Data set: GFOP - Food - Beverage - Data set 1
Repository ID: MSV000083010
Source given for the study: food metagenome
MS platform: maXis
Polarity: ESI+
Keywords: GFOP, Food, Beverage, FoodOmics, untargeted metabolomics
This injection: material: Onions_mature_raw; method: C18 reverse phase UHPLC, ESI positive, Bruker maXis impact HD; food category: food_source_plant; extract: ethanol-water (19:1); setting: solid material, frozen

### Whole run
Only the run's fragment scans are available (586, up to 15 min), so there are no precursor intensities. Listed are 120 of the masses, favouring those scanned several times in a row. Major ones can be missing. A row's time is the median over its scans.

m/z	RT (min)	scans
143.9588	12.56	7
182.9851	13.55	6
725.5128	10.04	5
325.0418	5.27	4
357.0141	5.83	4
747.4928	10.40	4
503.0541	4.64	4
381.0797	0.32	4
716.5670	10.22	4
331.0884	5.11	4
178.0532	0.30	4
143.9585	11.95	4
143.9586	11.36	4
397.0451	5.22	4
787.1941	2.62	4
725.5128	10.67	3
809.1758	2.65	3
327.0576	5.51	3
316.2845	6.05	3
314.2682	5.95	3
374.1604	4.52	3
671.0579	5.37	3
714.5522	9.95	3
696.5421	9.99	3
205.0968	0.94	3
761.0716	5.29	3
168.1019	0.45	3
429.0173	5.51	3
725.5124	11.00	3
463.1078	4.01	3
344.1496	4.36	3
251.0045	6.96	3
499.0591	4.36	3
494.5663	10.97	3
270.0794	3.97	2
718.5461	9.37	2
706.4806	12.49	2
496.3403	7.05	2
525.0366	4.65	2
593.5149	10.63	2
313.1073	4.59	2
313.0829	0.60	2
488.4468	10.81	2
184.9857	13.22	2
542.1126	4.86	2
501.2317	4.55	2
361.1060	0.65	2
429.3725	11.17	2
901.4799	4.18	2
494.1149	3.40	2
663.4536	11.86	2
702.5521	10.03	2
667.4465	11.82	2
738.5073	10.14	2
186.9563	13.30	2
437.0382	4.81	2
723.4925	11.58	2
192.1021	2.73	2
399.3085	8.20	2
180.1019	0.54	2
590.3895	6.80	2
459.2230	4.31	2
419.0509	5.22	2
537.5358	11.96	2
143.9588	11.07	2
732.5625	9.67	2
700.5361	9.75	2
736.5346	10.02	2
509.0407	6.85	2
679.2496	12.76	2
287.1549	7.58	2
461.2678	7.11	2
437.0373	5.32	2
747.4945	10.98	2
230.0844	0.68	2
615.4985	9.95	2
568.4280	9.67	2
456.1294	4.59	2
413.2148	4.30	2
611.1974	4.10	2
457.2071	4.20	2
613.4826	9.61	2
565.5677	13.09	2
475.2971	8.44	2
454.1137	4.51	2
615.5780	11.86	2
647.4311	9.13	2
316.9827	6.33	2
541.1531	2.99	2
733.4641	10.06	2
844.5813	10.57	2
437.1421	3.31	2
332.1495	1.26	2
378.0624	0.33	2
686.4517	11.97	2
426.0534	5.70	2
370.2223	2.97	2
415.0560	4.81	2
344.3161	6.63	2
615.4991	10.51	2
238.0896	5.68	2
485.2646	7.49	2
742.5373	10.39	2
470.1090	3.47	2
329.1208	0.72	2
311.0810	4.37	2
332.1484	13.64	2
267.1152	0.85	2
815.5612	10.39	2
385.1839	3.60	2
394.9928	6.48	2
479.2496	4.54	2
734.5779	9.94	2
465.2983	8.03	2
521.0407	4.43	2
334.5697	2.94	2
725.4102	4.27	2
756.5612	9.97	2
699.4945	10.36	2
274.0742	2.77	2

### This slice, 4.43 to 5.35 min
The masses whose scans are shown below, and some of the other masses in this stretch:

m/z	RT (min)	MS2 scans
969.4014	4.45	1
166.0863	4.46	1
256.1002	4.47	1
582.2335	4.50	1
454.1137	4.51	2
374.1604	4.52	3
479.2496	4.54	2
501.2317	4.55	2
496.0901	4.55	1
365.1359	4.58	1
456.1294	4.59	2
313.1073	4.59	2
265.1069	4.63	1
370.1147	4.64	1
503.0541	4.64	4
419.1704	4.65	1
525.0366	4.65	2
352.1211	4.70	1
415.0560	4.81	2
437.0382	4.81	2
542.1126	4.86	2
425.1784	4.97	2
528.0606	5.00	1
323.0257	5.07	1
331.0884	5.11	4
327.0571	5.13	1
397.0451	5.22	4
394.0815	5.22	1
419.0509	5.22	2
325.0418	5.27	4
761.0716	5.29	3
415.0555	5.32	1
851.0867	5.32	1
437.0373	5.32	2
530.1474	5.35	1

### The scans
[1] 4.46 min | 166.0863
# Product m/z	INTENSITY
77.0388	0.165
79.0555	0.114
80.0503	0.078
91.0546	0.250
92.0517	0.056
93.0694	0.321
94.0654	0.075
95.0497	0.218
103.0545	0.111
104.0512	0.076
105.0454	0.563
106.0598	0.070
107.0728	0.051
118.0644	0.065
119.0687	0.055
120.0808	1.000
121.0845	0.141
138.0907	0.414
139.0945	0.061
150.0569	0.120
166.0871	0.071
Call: Ion C9H12NO2+, likely [M+H]+ of C9H11NO2; structure open. (p = 0.80).
Peaks: 77.0388 = C6H5+ (C3H7NO2 lost); 80.0503 = C5H6N+ (C4H6O2 lost); 91.0546 = C7H7+ (C2H5NO2 lost); 93.0694 = C7H9+ (C2H3NO2 lost); 94.0654 = C6H8N+ (C3H4O2 lost); 95.0497 = C6H7O+ (C3H5NO lost); 103.0545 = C8H7+ (CH5NO2 lost); 118.0644 = C8H8N+ (CH4O2 lost); 120.0808 = C8H10N+ (CH2O2 lost); 138.0907 = C8H12NO+ (CO lost); 166.0871 = C9H12NO2+ precursor

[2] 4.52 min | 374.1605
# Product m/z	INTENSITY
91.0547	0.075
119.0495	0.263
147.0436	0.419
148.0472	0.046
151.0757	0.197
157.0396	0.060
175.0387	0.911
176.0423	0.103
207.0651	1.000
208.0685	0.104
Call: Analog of n-feruloyl-3-methoxytyramine (COc1cc(C=CC(O)=NCCc2ccc(O)c(OC)c2)ccc1O); mass difference +30.0106, +CH2O. So [M+H]+ of C20H23NO6. The formula is firmer than the structure.
Peaks: 119.0495 = C8H7O+; 147.0436 = C9H7O2+; 151.0757 = C9H11O2+; 175.0387 = C10H7O3+ (C10H17NO3 lost); 207.0651 = C11H11O4+ (C9H13NO2 lost)

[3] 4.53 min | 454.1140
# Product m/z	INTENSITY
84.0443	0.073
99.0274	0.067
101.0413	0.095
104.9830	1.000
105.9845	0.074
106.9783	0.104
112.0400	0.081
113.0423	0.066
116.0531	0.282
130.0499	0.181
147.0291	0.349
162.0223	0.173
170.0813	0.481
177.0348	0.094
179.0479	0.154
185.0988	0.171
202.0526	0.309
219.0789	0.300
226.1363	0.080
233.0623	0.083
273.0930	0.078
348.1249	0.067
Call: Fragments with one fitting formula: 170.0813 C8H12NO3+, 147.0291 C5H7O5+, 130.0499 C5H8NO3+, 84.0443 C4H6NO+.

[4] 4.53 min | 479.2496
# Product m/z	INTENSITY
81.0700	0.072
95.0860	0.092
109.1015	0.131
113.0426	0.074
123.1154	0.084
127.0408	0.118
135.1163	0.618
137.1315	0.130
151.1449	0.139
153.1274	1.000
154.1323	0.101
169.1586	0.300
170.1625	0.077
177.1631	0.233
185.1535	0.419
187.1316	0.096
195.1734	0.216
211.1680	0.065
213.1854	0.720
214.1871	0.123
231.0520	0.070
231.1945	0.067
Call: Tentative formulas, best first: C23H35N4O7+, score 0.08. Fragments with one fitting formula: 169.1586 C11H21O+, 153.1274 C10H17O+, 135.1163 C10H15+, 109.1015 C8H13+, 95.0860 C7H11+, 81.0700 C6H9+.

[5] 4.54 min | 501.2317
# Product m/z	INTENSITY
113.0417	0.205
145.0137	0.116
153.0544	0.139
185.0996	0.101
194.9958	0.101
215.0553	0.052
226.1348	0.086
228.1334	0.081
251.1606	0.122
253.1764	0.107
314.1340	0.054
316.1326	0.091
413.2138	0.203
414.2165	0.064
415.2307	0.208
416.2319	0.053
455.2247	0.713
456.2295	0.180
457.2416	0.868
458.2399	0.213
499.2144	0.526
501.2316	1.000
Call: Precursor loses CO2 to 457.2416, C3H2O3 to 415.2307. Fragments with one fitting formula: 153.0544 C8H9O3+, 145.0137 C5H5O5+.

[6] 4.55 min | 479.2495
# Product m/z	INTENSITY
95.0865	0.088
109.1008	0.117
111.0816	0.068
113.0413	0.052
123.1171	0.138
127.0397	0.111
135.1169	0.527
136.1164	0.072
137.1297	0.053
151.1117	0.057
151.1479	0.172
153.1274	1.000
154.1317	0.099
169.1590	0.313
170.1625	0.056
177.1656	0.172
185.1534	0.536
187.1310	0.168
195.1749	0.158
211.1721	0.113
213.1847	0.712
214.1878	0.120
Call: Fragments with one fitting formula: 169.1590 C11H21O+, 153.1274 C10H17O+, 151.1479 C11H19+, 151.1117 C10H15O+, 135.1169 C10H15+, 123.1171 C9H15+, 109.1008 C8H13+.

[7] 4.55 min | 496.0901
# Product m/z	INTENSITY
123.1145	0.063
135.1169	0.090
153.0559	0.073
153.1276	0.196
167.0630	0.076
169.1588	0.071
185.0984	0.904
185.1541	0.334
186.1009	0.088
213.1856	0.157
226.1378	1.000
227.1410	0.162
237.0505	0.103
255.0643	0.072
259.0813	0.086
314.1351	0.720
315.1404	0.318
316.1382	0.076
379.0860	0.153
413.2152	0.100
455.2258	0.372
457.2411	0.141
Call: Fragments with one fitting formula: 169.1588 C11H21O+, 153.1276 C10H17O+, 135.1169 C10H15+.

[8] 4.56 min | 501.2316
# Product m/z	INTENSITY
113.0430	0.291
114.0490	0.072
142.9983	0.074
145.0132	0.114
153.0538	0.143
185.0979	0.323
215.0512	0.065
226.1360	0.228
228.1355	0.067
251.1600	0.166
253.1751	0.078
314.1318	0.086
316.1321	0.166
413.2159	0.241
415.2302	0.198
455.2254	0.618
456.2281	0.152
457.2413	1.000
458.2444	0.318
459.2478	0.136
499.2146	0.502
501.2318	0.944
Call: Tentative formulas, best first: C23H34N4NaO7+, score 0.12. Precursor loses CO2 to 457.2413, CH2O2 to 455.2254, C3H2O3 to 415.2302. Fragments with one fitting formula: 145.0132 C5H5O5+.

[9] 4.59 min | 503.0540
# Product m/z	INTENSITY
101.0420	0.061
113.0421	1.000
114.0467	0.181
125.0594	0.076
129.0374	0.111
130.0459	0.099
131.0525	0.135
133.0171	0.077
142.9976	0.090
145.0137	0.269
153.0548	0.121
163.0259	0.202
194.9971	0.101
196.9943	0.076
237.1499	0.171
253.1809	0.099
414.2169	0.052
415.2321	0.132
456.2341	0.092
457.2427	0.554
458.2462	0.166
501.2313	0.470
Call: Fragments with one fitting formula: 153.0548 C8H9O3+, 145.0137 C5H5O5+, 142.9976 C5H3O5+, 125.0594 C7H9O2+.

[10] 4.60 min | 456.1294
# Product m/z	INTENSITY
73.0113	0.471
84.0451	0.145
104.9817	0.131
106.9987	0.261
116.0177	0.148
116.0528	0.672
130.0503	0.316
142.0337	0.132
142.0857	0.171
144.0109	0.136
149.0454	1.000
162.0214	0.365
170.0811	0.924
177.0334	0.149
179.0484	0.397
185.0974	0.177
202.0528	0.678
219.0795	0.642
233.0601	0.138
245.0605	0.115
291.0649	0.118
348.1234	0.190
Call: Best ion formula, uncertain: C16H30N3O6S3+. (p = 0.69). Likely class: Carboxylic acids and derivatives.
Peaks: 73.0113 = C3H5S+; 84.0451 = C4H6NO+; 106.9987 = C3H7S2+; 116.0528 = C5H10NS+; 130.0503 = C5H8NO3+; 142.0337 = C2H8NO6+; 142.0857 = C7H12NO2+; 144.0109 = C5H6NO2S+; 162.0214 = C5H8NO3S+; 170.0811 = C8H12NO3+; 202.0528 = C8H12NO3S+

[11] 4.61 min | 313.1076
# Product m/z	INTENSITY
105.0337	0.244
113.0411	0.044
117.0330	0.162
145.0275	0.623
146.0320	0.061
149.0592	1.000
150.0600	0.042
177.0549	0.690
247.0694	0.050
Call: Ion C18H17O5+, likely [M+H]+ of C18H16O5; structure open. (p = 0.84).
Chance of each structure: phenacyl 3-(4-hydroxy-3-methoxyphenyl)prop-2-enoate, COc1cc(C=CC(=O)OCC(=O)c2ccccc2)ccc1O as [M+H]+, p=17%; 2-Feruloyl-1-(4-Hydroxyphenyl)-1,2-ethanediol, COc1cc(C=CC(=O)OCC(O)c2ccc(O)cc2)ccc1O as [M+H-H2O]+, p=9%; other, p=74%
Peaks: 105.0337 = C7H5O+; 117.0330 = C8H5O+ (C10H12O4 lost); 145.0275 = C9H5O2+ (C9H12O3 lost); 149.0592 = C9H9O2+ (C9H8O3 lost); 177.0549 = C10H9O3+ (C8H8O2 lost)

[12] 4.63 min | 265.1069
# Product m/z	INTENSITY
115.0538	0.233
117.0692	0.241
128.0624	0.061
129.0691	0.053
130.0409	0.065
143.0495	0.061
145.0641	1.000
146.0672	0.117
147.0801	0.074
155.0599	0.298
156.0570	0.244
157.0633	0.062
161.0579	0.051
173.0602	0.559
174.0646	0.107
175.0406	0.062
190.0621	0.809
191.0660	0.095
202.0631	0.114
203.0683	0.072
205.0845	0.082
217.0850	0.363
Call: The ion is C14H17O5+. (p = 0.97).
Chance of each structure: COC(=O)C=CC=Cc1cc(OC)c(O)c(OC)c1 as [M+H]+, p=6%; COc1cc(C2OCC3C(O)OCC23)cc(OC)c1O as [M+H-H2O]+, p=5%; other, p=89%
Peaks: 115.0538 = C9H7+ (C5H10O5 lost); 117.0692 = C9H9+ (C5H8O5 lost); 129.0691 = C10H9+ (C4H8O5 lost); 143.0495 = C10H7O+ (C4H10O4 lost); 145.0641 = C10H9O+ (C4H8O4 lost); 147.0801 = C10H11O+ (C4H6O4 lost); 156.0570 = C11H8O+•; 173.0602 = C11H9O2+ (C3H8O3 lost); 190.0621 = C11H10O3+•; 202.0631 = C12H10O3+•; 217.0850 = C13H13O3+ (CH4O2 lost)

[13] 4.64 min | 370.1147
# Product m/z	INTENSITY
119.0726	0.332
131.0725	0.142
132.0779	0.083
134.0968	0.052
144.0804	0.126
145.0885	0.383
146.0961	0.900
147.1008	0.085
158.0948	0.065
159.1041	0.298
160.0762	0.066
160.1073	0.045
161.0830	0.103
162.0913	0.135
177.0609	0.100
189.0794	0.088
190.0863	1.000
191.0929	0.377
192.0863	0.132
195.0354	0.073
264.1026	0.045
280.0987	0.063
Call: Fragments with one fitting formula: 146.0961 C10H12N+, 144.0804 C10H10N+, 134.0968 C9H12N+.

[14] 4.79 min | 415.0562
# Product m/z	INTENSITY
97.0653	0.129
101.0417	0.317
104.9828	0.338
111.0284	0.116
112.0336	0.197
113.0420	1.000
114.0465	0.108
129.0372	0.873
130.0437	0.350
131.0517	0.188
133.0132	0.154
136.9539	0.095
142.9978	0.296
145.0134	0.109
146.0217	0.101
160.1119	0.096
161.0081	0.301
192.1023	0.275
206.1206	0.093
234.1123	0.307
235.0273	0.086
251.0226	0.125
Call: Fragments with one fitting formula: 160.1119 C11H14N+, 145.0134 C5H5O5+, 142.9978 C5H3O5+, 97.0653 C6H9O+.

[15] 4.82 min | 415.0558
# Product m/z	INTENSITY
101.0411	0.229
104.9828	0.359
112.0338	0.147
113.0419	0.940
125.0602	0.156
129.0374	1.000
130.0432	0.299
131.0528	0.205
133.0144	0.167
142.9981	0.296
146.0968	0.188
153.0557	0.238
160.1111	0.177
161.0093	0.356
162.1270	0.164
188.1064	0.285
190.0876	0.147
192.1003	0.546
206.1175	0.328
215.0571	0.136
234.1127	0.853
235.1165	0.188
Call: Fragments with one fitting formula: 146.0968 C10H12N+, 142.9981 C5H3O5+, 125.0602 C7H9O2+.

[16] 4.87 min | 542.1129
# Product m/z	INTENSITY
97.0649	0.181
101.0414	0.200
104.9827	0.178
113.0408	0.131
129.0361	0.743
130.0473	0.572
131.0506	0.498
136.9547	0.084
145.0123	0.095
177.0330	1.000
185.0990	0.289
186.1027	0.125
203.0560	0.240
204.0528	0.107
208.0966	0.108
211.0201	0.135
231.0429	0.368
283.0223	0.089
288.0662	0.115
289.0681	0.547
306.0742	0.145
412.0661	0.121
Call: Fragments with one fitting formula: 97.0649 C6H9O+.

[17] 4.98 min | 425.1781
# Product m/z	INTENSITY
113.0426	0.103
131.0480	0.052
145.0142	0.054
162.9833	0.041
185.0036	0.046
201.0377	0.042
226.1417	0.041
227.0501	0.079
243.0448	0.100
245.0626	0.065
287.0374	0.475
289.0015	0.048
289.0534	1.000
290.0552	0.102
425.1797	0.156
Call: Ion C19H30NaO9+, likely [M+Na]+ of C19H30O9; structure open. (p = 0.95).
Chance of each structure for C19H30O9 [M+Na]+: C=CC(C)(CCC=C(C)C)OC1OC(COC(=O)CC(=O)O)C(O)C(O)C1O, p=49%; CC(C)=CCCC(C)=CCOC1OC(COC(=O)CC(=O)O)C(O)C(O)C1O, p=18%; other, p=33%
Peaks: 201.0377 = C6H10NaO6+; 245.0626 = C8H14NaO7+ (C11H16O2 lost); 287.0374 = C9H12NaO9+ (C10H18 lost); 289.0534 = C9H14NaO9+ (C10H16 lost); 425.1797 = C19H30NaO9+ precursor

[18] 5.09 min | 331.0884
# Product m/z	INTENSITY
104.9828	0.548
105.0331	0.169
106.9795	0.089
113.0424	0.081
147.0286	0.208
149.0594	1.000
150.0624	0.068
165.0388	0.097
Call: Tentative formulas, best first: C11H23O7S2+, score 0.55. If right, neutral C11H22O7S2, [M+H]+. Assuming C11H23O7S2+: assigned ions: 165.0388 C5H9O6+, 149.0594 C9H9O2+, 147.0286 C5H7O5+, 113.0424 C6H9S+, 106.9795 C2H3O3S+, 105.0331 C7H5O+.

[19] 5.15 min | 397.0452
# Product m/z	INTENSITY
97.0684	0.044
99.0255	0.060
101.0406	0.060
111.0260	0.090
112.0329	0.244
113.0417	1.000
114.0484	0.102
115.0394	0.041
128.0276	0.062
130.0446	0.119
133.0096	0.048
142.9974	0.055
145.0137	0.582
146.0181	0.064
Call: Tentative formulas, best first: C14H13N4O8S+, score 0.25. Fragments with one fitting formula: 145.0137 C5H5O5+, 142.9974 C5H3O5+.

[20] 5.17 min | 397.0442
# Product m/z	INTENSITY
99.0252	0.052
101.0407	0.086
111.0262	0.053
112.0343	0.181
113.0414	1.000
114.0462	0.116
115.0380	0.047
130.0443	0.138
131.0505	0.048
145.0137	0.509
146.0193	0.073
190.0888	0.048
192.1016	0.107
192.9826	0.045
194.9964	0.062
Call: Tentative formulas, best first: C14H13N4O8S+, score 0.09. Fragments with one fitting formula: 145.0137 C5H5O5+.

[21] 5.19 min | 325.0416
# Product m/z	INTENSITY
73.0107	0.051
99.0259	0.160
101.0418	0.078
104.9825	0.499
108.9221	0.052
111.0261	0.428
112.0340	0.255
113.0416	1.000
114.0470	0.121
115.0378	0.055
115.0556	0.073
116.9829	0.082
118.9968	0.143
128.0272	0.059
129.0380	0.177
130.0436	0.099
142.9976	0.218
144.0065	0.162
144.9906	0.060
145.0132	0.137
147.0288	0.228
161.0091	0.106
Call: Fragments with one fitting formula: 147.0288 C5H7O5+, 145.0132 C5H5O5+, 142.9976 C5H3O5+.

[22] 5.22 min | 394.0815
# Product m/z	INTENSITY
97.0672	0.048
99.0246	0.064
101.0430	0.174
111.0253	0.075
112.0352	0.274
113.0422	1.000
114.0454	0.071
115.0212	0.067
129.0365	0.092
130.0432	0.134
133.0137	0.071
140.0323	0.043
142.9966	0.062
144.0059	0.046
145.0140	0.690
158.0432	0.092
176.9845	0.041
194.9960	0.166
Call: Unassigned.

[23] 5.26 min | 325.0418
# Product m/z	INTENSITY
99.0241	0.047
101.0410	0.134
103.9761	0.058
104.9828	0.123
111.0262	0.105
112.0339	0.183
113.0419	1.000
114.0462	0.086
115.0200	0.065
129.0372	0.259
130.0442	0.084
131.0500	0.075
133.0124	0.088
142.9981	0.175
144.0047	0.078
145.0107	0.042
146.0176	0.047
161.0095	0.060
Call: Tentative formulas, best first: C12H13N4O3S2+, score 0.08. Fragments with one fitting formula: 142.9981 C5H3O5+.

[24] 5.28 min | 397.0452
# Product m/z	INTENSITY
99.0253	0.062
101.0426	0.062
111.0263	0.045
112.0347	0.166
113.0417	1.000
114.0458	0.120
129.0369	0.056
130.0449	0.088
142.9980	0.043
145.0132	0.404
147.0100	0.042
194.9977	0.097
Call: Tentative formulas, best first: C14H13N4O8S+, score 0.67. If right, neutral C14H12N4O8S, [M+H]+. Assuming C14H13N4O8S+: peaks explained: 145.0132 C5H5O5+, 142.9980 C5H3O5+, 129.0369 C6H9OS+, 113.0417 C6H9S+, 111.0263 C6H7S+.

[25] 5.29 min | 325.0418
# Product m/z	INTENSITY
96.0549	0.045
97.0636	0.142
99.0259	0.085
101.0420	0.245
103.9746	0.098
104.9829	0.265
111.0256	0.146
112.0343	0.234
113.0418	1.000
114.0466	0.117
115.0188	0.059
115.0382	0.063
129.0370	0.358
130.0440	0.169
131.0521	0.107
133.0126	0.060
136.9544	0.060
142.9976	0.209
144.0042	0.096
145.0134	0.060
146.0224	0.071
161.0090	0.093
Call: Fragments with one fitting formula: 145.0134 C5H5O5+, 142.9976 C5H3O5+.

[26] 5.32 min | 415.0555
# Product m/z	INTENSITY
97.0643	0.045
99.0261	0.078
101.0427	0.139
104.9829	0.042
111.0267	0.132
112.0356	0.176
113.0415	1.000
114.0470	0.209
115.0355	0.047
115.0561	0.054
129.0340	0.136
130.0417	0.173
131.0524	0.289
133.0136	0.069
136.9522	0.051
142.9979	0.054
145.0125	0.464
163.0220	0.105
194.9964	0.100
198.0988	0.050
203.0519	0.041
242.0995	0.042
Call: Tentative formulas, best first: C14H15N4O9S+, score 0.41. Fragments with one fitting formula: 142.9979 C5H3O5+.

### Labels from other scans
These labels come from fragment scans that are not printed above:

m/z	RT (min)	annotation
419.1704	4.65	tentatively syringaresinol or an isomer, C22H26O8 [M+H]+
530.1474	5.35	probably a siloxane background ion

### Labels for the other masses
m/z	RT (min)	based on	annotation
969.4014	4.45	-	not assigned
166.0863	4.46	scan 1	probably C9H11NO2 [M+H]+
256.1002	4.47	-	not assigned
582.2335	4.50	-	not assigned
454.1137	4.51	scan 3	not assigned
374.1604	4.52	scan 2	probably C20H23NO6 [M+H]+
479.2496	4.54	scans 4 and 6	not assigned
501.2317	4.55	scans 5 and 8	not assigned
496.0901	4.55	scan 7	not assigned
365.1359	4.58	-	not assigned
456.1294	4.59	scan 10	tentatively C16H30N3O6S3+
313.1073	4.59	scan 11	probably C18H16O5 [M+H]+
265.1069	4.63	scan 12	C14H17O5+
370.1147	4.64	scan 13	not assigned
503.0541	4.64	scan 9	not assigned
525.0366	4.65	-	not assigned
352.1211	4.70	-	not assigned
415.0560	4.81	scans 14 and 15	not assigned
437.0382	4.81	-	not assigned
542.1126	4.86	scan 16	not assigned
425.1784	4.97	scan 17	probably C19H30O9 [M+Na]+
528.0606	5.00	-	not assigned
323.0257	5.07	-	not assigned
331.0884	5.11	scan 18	not assigned
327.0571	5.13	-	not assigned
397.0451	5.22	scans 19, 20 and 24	not assigned
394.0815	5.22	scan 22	not assigned
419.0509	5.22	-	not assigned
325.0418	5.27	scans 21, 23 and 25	not assigned
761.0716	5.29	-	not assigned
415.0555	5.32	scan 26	not assigned
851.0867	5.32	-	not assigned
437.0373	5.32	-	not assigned